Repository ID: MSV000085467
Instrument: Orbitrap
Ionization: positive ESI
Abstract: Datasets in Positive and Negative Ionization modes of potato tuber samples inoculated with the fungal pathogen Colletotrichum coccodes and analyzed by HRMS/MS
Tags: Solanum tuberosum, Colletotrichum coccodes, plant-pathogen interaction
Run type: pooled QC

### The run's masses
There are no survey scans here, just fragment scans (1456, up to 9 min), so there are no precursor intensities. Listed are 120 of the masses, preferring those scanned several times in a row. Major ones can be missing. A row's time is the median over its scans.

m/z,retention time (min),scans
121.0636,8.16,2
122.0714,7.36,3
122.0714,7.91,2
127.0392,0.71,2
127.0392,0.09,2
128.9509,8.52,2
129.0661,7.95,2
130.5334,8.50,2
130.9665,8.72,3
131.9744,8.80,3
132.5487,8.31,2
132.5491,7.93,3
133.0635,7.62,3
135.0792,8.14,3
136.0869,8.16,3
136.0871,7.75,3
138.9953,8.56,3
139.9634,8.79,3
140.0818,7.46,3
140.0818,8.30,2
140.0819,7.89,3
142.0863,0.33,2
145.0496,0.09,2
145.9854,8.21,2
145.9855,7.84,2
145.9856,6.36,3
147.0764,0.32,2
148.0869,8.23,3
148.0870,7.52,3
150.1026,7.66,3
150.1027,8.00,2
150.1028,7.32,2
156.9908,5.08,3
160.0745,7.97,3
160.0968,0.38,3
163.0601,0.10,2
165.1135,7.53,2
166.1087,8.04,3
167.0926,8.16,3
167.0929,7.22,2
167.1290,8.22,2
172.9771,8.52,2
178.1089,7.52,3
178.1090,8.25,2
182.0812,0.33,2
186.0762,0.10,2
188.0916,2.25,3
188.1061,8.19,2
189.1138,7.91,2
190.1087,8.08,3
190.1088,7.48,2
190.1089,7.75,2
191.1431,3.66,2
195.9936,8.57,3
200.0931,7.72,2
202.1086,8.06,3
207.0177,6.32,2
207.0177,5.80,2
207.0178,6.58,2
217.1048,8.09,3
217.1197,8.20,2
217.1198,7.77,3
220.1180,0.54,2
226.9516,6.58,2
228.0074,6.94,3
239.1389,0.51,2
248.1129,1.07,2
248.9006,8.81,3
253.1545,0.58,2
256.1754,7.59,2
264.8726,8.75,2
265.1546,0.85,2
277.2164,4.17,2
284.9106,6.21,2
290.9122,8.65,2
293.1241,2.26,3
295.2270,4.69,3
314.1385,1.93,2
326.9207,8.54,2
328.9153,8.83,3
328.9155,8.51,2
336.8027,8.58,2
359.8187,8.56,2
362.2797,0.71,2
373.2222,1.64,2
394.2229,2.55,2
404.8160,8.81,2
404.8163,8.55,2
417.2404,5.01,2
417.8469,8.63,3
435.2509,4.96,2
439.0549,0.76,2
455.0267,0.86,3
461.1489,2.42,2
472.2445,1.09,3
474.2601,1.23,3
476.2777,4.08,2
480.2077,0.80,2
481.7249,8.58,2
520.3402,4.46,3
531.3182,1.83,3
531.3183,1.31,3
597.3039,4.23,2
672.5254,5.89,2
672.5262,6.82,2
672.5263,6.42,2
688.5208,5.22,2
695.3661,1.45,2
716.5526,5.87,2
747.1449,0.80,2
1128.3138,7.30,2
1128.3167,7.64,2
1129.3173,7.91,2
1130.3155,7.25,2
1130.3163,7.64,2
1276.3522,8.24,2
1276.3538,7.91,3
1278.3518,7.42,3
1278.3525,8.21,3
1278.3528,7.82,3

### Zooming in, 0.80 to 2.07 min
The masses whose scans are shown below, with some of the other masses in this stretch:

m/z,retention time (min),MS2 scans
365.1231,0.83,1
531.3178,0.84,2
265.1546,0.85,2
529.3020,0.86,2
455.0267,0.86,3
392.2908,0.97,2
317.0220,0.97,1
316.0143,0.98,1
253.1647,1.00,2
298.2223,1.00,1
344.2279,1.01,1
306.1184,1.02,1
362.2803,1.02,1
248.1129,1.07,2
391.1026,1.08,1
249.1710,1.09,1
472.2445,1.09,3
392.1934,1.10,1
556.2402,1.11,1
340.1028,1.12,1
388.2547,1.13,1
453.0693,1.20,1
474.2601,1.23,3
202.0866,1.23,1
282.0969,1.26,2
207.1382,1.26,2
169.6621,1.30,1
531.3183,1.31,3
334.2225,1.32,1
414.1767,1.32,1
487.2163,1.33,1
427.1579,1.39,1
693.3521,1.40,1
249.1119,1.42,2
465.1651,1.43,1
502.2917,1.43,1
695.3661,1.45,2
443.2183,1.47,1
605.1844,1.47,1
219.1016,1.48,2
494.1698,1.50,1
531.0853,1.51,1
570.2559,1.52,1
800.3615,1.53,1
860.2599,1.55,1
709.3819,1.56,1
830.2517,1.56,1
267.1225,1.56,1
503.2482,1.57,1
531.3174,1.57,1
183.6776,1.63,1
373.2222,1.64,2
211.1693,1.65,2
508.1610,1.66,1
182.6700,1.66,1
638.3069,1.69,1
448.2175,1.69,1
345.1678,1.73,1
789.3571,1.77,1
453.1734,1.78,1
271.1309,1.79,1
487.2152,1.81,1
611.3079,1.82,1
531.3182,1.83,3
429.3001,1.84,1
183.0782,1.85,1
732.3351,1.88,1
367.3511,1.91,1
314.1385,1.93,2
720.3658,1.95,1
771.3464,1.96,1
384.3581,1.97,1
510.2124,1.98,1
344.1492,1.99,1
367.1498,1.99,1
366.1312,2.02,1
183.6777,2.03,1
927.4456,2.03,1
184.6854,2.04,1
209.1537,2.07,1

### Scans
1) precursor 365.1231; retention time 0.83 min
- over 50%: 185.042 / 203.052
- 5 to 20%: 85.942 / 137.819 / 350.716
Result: Ranked ion formulas (unconfirmed): C19H25O3S2+ 0.09. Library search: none.

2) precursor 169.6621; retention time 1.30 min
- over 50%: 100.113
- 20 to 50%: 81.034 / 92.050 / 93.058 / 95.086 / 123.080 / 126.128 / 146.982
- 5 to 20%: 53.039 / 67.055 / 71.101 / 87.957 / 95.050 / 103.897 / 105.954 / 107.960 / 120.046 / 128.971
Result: No formula scored well. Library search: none.

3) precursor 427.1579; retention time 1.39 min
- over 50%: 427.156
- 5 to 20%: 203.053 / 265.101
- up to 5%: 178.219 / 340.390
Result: Tentative composition C18H28NaO10+.

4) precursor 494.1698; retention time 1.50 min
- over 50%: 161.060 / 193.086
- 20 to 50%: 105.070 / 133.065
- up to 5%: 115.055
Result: Likely formula C20H28O11S ([M+NH4]+, ion C20H32NO11S+). Another ion of the same compound would help confirm this.
Annotated peaks:
105.070 C8H9+
133.065 C9H9O+
161.060 C10H9O2+
193.086 C11H13O3+

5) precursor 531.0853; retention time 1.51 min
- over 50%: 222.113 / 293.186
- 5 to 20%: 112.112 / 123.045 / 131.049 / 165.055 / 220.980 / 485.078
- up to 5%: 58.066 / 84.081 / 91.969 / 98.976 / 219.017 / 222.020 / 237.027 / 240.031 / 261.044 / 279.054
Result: Fragments with one fitting formula: 123.045 C7H7O2+, 112.112 C7H14N+. No formula scored well. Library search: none.

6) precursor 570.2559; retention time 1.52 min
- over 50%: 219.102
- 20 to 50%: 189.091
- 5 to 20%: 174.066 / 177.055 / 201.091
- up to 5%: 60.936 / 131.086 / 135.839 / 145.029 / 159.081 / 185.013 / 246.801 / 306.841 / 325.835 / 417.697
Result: Tentatively 5'-Methoxyisolariciresinol 3alpha-O-beta-glucopyranoside, COc1cc2c(cc1O)C(c1cc(OC)c(O)c(OC)c1)C(COC1OC(CO)C(O)C(O)C1O)C(CO)C2 or a related isomer (C27H36O12, [M+NH4]+). Class: Lignan glycosides.
Annotated peaks:
159.081 C11H11O+
177.055 C10H9O3+
189.091 C12H13O2+
201.091 C13H13O2+
219.102 C13H15O3+
Chance of each structure for C27H36O12 [M+NH4]+:
5'-Methoxyisolariciresinol 3alpha-O-beta-glucopyranoside, COc1cc2c(cc1O)C(c1cc(OC)c(O)c(OC)c1)C(COC1OC(CO)C(O)C(O)C1O)C(CO)C2: 17%
Lyoniside, COc1cc(C2c3c(cc(OC)c(O)c3OC)CC(CO)C2COC2OCC(O)C(O)C2O)cc(OC)c1O: 13%
not listed: 70%

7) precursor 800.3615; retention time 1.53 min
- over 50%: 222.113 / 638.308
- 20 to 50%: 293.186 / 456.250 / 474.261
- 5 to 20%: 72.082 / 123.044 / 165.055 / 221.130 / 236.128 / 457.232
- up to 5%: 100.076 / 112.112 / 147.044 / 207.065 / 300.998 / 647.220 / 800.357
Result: Likely formula C40H53N3O14 ([M+H]+, ion C40H54N3O14+). Class: Phenols.
Annotated peaks:
72.082 C4H10N+
123.044 C7H7O2+
165.055 C9H9O3+
221.130 C12H17N2O2+
222.113 C12H16NO3+
236.128 C13H18NO3+
293.186 C16H25N2O3+
456.250 C25H34N3O5+
474.261 C25H36N3O6+
638.308 C34H44N3O9+
800.357 C40H54N3O14+ precursor

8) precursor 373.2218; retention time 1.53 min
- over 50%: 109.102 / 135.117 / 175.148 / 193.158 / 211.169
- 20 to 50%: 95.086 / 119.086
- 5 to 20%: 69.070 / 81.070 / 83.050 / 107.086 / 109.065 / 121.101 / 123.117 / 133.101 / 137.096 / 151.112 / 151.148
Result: Likely formula C19H32O7 ([M+H]+, ion C19H33O7+). Class: Fatty Acyls.
Annotated peaks:
69.070 C5H9+
81.070 C6H9+
83.050 C5H7O+
95.086 C7H11+
107.086 C8H11+
109.065 C7H9O+
109.102 C8H13+
119.086 C9H11+
121.101 C9H13+
123.117 C9H15+
133.101 C10H13+
135.117 C10H15+
137.096 C9H13O+
151.112 C10H15O+
151.148 C11H19+
175.148 C13H19+
193.158 C13H21O+
211.169 C13H23O2+
Chance of each structure for C19H32O7 [M+H]+:
CC1=CC(=O)CC(C)(C)C1CCC(C)OC1OC(CO)C(O)C(O)C1O: 12%
not listed: 88%

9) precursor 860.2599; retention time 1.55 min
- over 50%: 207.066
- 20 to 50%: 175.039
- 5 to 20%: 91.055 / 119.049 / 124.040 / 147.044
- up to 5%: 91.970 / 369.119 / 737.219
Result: Fragments with one fitting formula: 124.040 C6H6NO2+, 91.055 C7H7+. No formula scored well. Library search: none.

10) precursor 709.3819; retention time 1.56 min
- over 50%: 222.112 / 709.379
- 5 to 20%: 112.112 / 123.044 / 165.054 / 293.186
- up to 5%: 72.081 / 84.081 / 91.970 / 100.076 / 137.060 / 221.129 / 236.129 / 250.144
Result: Tentative composition C38H53N4O9+.
Annotated peaks:
100.076 C5H10NO+
112.112 C7H14N+
123.044 C7H7O2+
137.060 C8H9O2+
165.054 C9H9O3+
221.129 C12H17N2O2+
222.112 C12H16NO3+
236.129 C13H18NO3+
293.186 C16H25N2O3+
709.379 C38H53N4O9+ precursor

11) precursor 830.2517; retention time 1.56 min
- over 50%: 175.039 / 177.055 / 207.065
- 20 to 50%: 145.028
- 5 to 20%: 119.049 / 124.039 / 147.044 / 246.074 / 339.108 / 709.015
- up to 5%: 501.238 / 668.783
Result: Tentative composition C39H44NO19+.
Annotated peaks:
119.049 C8H7O+
124.039 C6H6NO2+
145.028 C9H5O2+
147.044 C9H7O2+
175.039 C10H7O3+
177.055 C10H9O3+
207.065 C11H11O4+
339.108 C16H19O8+

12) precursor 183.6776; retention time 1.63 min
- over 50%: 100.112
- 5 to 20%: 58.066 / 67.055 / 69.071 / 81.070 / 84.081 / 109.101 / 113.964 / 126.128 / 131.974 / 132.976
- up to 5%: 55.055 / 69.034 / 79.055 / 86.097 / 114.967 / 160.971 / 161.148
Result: No formula scored well. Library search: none.

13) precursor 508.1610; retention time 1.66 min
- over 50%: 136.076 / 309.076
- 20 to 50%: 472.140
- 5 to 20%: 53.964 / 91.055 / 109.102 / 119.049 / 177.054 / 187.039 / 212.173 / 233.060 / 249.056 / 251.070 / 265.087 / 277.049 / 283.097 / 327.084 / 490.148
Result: Likely formula C27H25NO9 ([M+H]+, ion C27H26NO9+).
Annotated peaks:
91.055 C7H7+
109.102 C8H13+
119.049 C8H7O+
136.076 C8H10NO+
177.054 C10H9O3+
187.039 C11H7O3+
233.060 C16H9O2+
249.056 C16H9O3+
251.070 C16H11O3+
265.087 C17H13O3+
277.049 C17H9O4+
283.097 C17H15O4+
309.076 C18H13O5+
472.140 C27H22NO7+ loss of 2 H2O
490.148 C27H24NO8+ loss of H2O

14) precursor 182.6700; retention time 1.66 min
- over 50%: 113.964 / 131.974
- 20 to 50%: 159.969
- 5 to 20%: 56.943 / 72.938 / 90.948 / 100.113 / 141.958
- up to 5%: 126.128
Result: Likely inorganic or metal-containing ion.

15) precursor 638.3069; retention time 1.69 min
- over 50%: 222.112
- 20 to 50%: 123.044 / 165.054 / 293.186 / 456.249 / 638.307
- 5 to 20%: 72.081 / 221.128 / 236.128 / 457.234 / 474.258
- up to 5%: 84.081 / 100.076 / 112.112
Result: Tentatively O=C(CCc1ccc(O)c(O)c1)NCCCCN(CCCNC(=O)CCc1ccc(O)c(O)c1)C(=O)CCc1ccc(O)c(O)c1 (C34H43N3O9, [M+H]+). Class: Phenols.
Annotated peaks:
72.081 C4H10N+
84.081 C5H10N+
112.112 C7H14N+
123.044 C7H7O2+
165.054 C9H9O3+
221.128 C12H17N2O2+
222.112 C12H16NO3+
236.128 C13H18NO3+
293.186 C16H25N2O3+
456.249 C25H34N3O5+
457.234 C25H33N2O6+
638.307 C34H44N3O9+ precursor
Chance of each structure for C34H43N3O9 [M+H]+:
O=C(CCc1ccc(O)c(O)c1)NCCCCN(CCCNC(=O)CCc1ccc(O)c(O)c1)C(=O)CCc1ccc(O)c(O)c1: 56%
O=C(CCc1ccc(O)c(O)c1)NCCCNCCCCN(C(=O)CCc1ccc(O)c(O)c1)C(=O)CCc1ccc(O)c(O)c1 (in silico): 3%
not listed: 41%

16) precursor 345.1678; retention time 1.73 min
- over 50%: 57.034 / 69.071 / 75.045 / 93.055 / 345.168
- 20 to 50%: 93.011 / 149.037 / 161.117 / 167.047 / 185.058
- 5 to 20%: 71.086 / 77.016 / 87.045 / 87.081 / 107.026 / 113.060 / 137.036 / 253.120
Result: Fragments with one fitting formula: 113.060 C6H9O2+, 93.055 C3H9O3+, 87.081 C5H11O+, 87.045 C4H7O2+, 75.045 C3H7O2+, 71.086 C5H11+, 69.071 C5H9+. No formula scored well. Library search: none.

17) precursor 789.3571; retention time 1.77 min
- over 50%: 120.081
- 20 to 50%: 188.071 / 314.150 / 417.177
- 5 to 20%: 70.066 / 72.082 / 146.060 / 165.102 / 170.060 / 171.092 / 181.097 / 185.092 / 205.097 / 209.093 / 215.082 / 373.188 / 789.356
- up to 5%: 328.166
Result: Fragments with one fitting formula: 171.092 C11H11N2+, 120.081 C8H10N+, 72.082 C4H10N+, 70.066 C4H8N+. Often a marker: 120.081 (phenylalanine immonium); isomers are possible. No formula scored well. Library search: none.

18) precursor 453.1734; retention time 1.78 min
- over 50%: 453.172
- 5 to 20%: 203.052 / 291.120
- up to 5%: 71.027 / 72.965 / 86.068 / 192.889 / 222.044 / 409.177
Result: Composition C20H30NaO10+; not identified further. This scan alone may not settle the call.
Annotated peaks:
203.052 C6H12NaO6+
291.120 C14H20NaO5+
453.172 C20H30NaO10+ precursor
Chance of each structure for C20H30O10 [M+Na]+:
CC=C1C(OC2OC(CO)C(O)C(O)C2O)OC=C(C(C)=O)C1CC(=O)OCCC: 10%
CC(C=CC(=O)O)=CC=CCC(OC1OC(CO)C(O)C(O)C1O)C(C)CC(=O)O: 5%
CC=C1C(OC2OC(CO)C(O)C(O)C2O)CC=C(C(=O)OC)C1(C)CC(=O)OC: 5%
not listed: 80%

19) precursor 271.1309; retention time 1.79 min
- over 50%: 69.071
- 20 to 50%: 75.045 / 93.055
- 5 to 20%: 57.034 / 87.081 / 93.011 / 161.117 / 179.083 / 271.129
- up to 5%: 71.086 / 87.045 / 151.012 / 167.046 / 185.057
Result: Ranked ion formulas (unconfirmed): C10H24O6P+ 0.62. Top candidate: [M+H]+ of C10H23O6P. Assuming C10H24O6P+: assigned product ions: 179.083 C7H16O3P+, 161.117 C8H17O3+, 93.055 C3H9O3+, 87.081 C5H11O+, 87.045 C4H7O2+, 75.045 C3H7O2+, 69.071 C5H9+, 57.034 C3H5O+. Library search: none.

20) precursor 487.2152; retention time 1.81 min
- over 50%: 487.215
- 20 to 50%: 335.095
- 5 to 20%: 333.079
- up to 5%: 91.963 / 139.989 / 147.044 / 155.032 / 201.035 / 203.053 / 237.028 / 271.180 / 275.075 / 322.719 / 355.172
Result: Tentatively C=CC(C)(CCC=C(C)CO)OC1OC(COC2OCC(O)C(O)C2O)C(O)C(O)C1O or a related isomer (C21H36O11, [M+Na]+). Class: Fatty Acyls.
Annotated peaks:
147.044 C9H7O2+
203.053 C6H12NaO6+
275.075 C9H16NaO8+
333.079 C11H18NaO10+
335.095 C11H20NaO10+
355.172 C16H28NaO7+
487.215 C21H36NaO11+ precursor
Chance of each structure for C21H36O11 [M+Na]+:
C=CC(C)(CCC=C(C)CO)OC1OC(COC2OCC(O)C(O)C2O)C(O)C(O)C1O: 17%
not listed: 83%

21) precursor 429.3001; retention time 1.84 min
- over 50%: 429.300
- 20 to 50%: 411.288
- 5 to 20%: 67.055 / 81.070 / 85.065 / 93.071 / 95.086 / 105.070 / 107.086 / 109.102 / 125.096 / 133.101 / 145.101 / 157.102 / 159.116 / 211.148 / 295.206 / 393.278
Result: Composition C27H41O4+; not identified further.
Annotated peaks:
67.055 C5H7+
81.070 C6H9+
85.065 C5H9O+
93.071 C7H9+
95.086 C7H11+
105.070 C8H9+
107.086 C8H11+
109.102 C8H13+
125.096 C8H13O+
133.101 C10H13+
145.101 C11H13+
157.102 C12H13+
159.116 C12H15+
211.148 C16H19+
295.206 C21H27O+
393.278 C27H37O2+ loss of 2 H2O
429.300 C27H41O4+ precursor

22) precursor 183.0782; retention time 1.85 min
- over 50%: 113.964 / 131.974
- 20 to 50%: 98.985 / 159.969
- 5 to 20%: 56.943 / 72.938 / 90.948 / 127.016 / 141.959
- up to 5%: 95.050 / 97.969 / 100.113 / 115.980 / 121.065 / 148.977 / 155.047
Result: Tentative composition C6H16O4P+. Much of the strong signal is not assigned to this ion.

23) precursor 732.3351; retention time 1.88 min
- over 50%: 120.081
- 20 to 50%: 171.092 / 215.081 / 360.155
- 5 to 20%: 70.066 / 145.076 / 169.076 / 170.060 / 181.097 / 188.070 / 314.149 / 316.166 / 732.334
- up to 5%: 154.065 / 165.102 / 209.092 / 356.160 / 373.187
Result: Fragments with one fitting formula: 171.092 C11H11N2+, 145.076 C9H9N2+, 120.081 C8H10N+, 70.066 C4H8N+. Often a marker: 120.081 (phenylalanine immonium); isomers are possible. No formula scored well. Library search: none.

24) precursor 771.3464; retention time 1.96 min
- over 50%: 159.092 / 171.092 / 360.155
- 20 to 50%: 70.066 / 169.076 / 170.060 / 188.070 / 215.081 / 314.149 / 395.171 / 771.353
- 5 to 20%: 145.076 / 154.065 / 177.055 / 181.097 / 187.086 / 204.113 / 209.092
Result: Fragments with one fitting formula: 171.092 C11H11N2+, 159.092 C10H11N2+, 145.076 C9H9N2+, 70.066 C4H8N+. Often a marker: 159.092 (tryptophan immonium), 70.066 (proline immonium); isomers are possible. No formula scored well. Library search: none.

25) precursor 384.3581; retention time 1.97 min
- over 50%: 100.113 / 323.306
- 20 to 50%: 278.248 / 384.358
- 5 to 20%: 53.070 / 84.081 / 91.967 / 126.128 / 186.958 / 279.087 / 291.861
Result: Tentative composition C22H46N3O2+.
Annotated peaks:
84.081 C5H10N+
100.113 C6H14N+
126.128 C8H16N+
323.306 C20H39N2O+ loss of C2H7NO
384.358 C22H46N3O2+ precursor

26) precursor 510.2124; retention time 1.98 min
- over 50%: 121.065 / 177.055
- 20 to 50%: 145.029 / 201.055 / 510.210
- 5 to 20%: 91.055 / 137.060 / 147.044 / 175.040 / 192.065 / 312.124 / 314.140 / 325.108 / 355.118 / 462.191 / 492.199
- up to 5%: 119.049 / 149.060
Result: Likely Erythro-canabisine H, COc1cc(C(O)C(CO)Oc2ccc(C=CC(=O)NCCc3ccc(O)cc3)cc2OC)ccc1O (C28H31NO8, [M+H]+). Class: Lignan glycosides.
Annotated peaks:
91.055 C7H7+ benzyl/tropylium
119.049 C8H7O+
121.065 C8H9O+ (*CCc1ccc(O)cc1)
137.060 C8H9O2+
145.029 C9H5O2+
147.044 C9H7O2+ coumaroyl acylium
149.060 C9H9O2+
175.040 C10H7O3+
177.055 C10H9O3+ feruloyl acylium
192.065 C10H10NO3+
201.055 C12H9O3+
312.124 C18H18NO4+ (*Oc1ccc(C=CC(=O)NCCc2ccc(O)cc2)cc1OC)
314.140 C18H20NO4+ (*Oc1ccc(C=CC(=O)NCCc2ccc(O)cc2)cc1OC)
325.108 C19H17O5+
355.118 C20H19O6+
462.191 C27H28NO6+ loss of CH4O2
510.210 C28H32NO8+ precursor
Chance of each structure for C28H31NO8 [M+H]+:
Erythro-canabisine H, COc1cc(C(O)C(CO)Oc2ccc(C=CC(=O)NCCc3ccc(O)cc3)cc2OC)ccc1O: 75%
not listed: 25%

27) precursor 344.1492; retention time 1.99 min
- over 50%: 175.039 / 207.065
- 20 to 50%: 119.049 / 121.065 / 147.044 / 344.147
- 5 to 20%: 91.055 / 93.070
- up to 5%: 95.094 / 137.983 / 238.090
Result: [M+H]+ of N-trans-Sinapoyltyramine (C19H21NO5); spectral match. COc1cc(C=CC(=O)NCCc2ccc(O)cc2)cc(OC)c1O Isomers are not excluded. (Cinnamic acids and derivatives).
Annotated peaks:
91.055 C7H7+ benzyl/tropylium
119.049 C8H7O+
121.065 C8H9O+ (*CCc1ccc(O)cc1)
147.044 C9H7O2+ coumaroyl acylium
175.039 C10H7O3+
207.065 C11H11O4+ (*C(=O)C=Cc1cc(OC)c(O)c(OC)c1)
344.147 C19H22NO5+ precursor

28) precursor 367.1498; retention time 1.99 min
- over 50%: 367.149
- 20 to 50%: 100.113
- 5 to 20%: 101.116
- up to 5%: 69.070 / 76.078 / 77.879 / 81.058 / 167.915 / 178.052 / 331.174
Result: Losses from the precursor: HCl to 331.174. Fragments with one fitting formula: 100.113 C6H14N+, 69.070 C5H9+. Ranked ion formulas (unconfirmed): C17H23N2O7+ 0.18. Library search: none.

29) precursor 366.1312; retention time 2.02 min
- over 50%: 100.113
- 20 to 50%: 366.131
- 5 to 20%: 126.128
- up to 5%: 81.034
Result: Elutes with scan 27, and together they fit one molecule, C19H21NO5, as [M+H]+ there and [M+Na]+ here. From this scan alone: Tentatively n-feruloyl-3-methoxytyramine, COc1cc(C=CC(=O)NCCc2ccc(O)c(OC)c2)ccc1O (C19H21NO5, [M+Na]+). Class: Cinnamic acids and derivatives. Another ion of the same compound would help confirm this.
Annotated peaks:
100.113 C6H14N+
126.128 C8H16N+
366.131 C19H21NNaO5+ precursor

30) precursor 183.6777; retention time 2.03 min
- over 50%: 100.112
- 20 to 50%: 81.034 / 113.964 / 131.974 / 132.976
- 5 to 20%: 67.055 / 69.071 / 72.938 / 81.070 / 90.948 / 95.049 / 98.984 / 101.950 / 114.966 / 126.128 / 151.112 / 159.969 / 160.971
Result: No formula scored well. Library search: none.

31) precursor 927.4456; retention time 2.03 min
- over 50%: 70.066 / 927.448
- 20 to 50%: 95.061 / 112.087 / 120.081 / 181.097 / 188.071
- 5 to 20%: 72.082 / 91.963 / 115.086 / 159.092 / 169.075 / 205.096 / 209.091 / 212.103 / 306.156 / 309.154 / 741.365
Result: Tentative composition C45H59N12O10+.
Annotated peaks:
70.066 C4H8N+
72.082 C4H10N+
95.061 C5H7N2+
112.087 C5H10N3+
115.086 C5H11N2O+
120.081 C8H10N+
159.092 C10H11N2+
169.075 C11H9N2+
181.097 C9H13N2O2+
188.071 C11H10NO2+
212.103 C9H14N3O3+
927.448 C45H59N12O10+ precursor

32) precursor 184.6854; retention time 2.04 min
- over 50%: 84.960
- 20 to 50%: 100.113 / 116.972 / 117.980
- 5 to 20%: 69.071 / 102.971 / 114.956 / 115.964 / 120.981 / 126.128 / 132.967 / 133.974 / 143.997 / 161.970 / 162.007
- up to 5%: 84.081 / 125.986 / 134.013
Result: No formula scored well. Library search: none.

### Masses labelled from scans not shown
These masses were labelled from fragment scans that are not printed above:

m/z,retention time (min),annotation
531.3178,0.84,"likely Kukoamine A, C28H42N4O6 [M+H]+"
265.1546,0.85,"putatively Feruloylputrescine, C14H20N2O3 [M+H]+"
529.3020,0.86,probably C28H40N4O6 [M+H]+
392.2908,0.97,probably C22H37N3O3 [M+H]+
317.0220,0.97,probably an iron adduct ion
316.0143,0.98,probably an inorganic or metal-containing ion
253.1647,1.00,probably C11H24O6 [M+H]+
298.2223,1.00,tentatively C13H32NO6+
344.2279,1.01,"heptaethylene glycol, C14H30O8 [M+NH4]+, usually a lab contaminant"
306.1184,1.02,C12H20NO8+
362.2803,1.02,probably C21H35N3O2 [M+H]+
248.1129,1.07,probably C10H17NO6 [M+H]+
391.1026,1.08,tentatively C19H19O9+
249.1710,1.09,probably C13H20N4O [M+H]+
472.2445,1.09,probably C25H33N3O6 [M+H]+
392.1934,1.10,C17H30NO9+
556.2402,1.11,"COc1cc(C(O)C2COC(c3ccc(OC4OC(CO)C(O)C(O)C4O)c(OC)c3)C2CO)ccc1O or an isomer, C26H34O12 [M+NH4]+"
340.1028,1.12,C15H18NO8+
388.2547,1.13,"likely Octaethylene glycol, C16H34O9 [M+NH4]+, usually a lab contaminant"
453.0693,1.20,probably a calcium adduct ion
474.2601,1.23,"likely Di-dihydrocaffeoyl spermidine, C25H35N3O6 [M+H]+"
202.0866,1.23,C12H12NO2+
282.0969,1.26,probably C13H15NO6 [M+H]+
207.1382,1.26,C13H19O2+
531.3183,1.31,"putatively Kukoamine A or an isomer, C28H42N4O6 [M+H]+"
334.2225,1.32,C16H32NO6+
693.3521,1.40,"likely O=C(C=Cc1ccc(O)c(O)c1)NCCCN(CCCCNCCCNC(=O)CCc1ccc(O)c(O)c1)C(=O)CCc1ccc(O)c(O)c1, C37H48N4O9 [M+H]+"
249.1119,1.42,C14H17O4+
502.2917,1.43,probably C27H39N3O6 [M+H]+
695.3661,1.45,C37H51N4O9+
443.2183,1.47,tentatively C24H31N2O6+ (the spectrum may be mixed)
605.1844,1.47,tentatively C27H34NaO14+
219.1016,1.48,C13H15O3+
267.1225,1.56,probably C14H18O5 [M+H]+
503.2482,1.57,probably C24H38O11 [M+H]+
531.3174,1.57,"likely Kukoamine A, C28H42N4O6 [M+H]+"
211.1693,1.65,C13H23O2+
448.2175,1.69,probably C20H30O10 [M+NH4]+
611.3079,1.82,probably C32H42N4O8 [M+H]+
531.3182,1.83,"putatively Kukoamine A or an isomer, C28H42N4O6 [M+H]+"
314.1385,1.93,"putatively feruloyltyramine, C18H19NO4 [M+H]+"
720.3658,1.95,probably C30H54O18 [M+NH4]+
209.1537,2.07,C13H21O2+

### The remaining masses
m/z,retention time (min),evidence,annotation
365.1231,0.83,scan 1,unknown
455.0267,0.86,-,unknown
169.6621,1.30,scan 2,unknown
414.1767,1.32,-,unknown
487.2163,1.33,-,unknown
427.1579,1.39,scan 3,tentatively C18H28NaO10+
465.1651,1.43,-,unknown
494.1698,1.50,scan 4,probably C20H28O11S [M+NH4]+
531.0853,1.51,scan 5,unknown
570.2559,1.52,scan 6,"tentatively 5'-Methoxyisolariciresinol 3alpha-O-beta-glucopyranoside or an isomer, C27H36O12 [M+NH4]+"
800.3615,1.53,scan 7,probably C40H53N3O14 [M+H]+
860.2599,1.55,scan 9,unknown
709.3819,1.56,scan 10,tentatively C38H53N4O9+
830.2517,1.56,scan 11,tentatively C39H44NO19+
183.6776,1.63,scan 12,unknown
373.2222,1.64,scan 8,probably C19H32O7 [M+H]+
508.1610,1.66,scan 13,probably C27H25NO9 [M+H]+
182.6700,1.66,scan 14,probably an inorganic or metal-containing ion
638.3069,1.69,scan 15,"tentatively O=C(CCc1ccc(O)c(O)c1)NCCCCN(CCCNC(=O)CCc1ccc(O)c(O)c1)C(=O)CCc1ccc(O)c(O)c1, C34H43N3O9 [M+H]+"
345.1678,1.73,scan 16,unknown
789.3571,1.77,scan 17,unknown
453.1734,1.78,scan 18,probably C20H30NaO10+
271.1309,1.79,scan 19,unknown
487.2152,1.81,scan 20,"tentatively C=CC(C)(CCC=C(C)CO)OC1OC(COC2OCC(O)C(O)C2O)C(O)C(O)C1O or an isomer, C21H36O11 [M+Na]+"
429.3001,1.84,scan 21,C27H41O4+
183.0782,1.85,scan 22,tentatively C6H16O4P+ (the spectrum may be mixed)
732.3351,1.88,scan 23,unknown
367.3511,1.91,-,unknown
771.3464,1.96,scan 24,unknown
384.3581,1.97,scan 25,tentatively C22H46N3O2+
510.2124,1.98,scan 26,"likely Erythro-canabisine H, C28H31NO8 [M+H]+"
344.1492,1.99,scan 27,"putatively N-trans-Sinapoyltyramine, C19H21NO5 [M+H]+"
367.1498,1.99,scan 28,unknown
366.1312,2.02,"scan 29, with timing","tentatively n-feruloyl-3-methoxytyramine, C19H21NO5 [M+Na]+, though it may just be [M+Na]+ of the molecule that gives 344.1492 (putatively N-trans-Sinapoyltyramine)"
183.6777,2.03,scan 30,unknown
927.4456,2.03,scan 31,tentatively C45H59N12O10+
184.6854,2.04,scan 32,unknown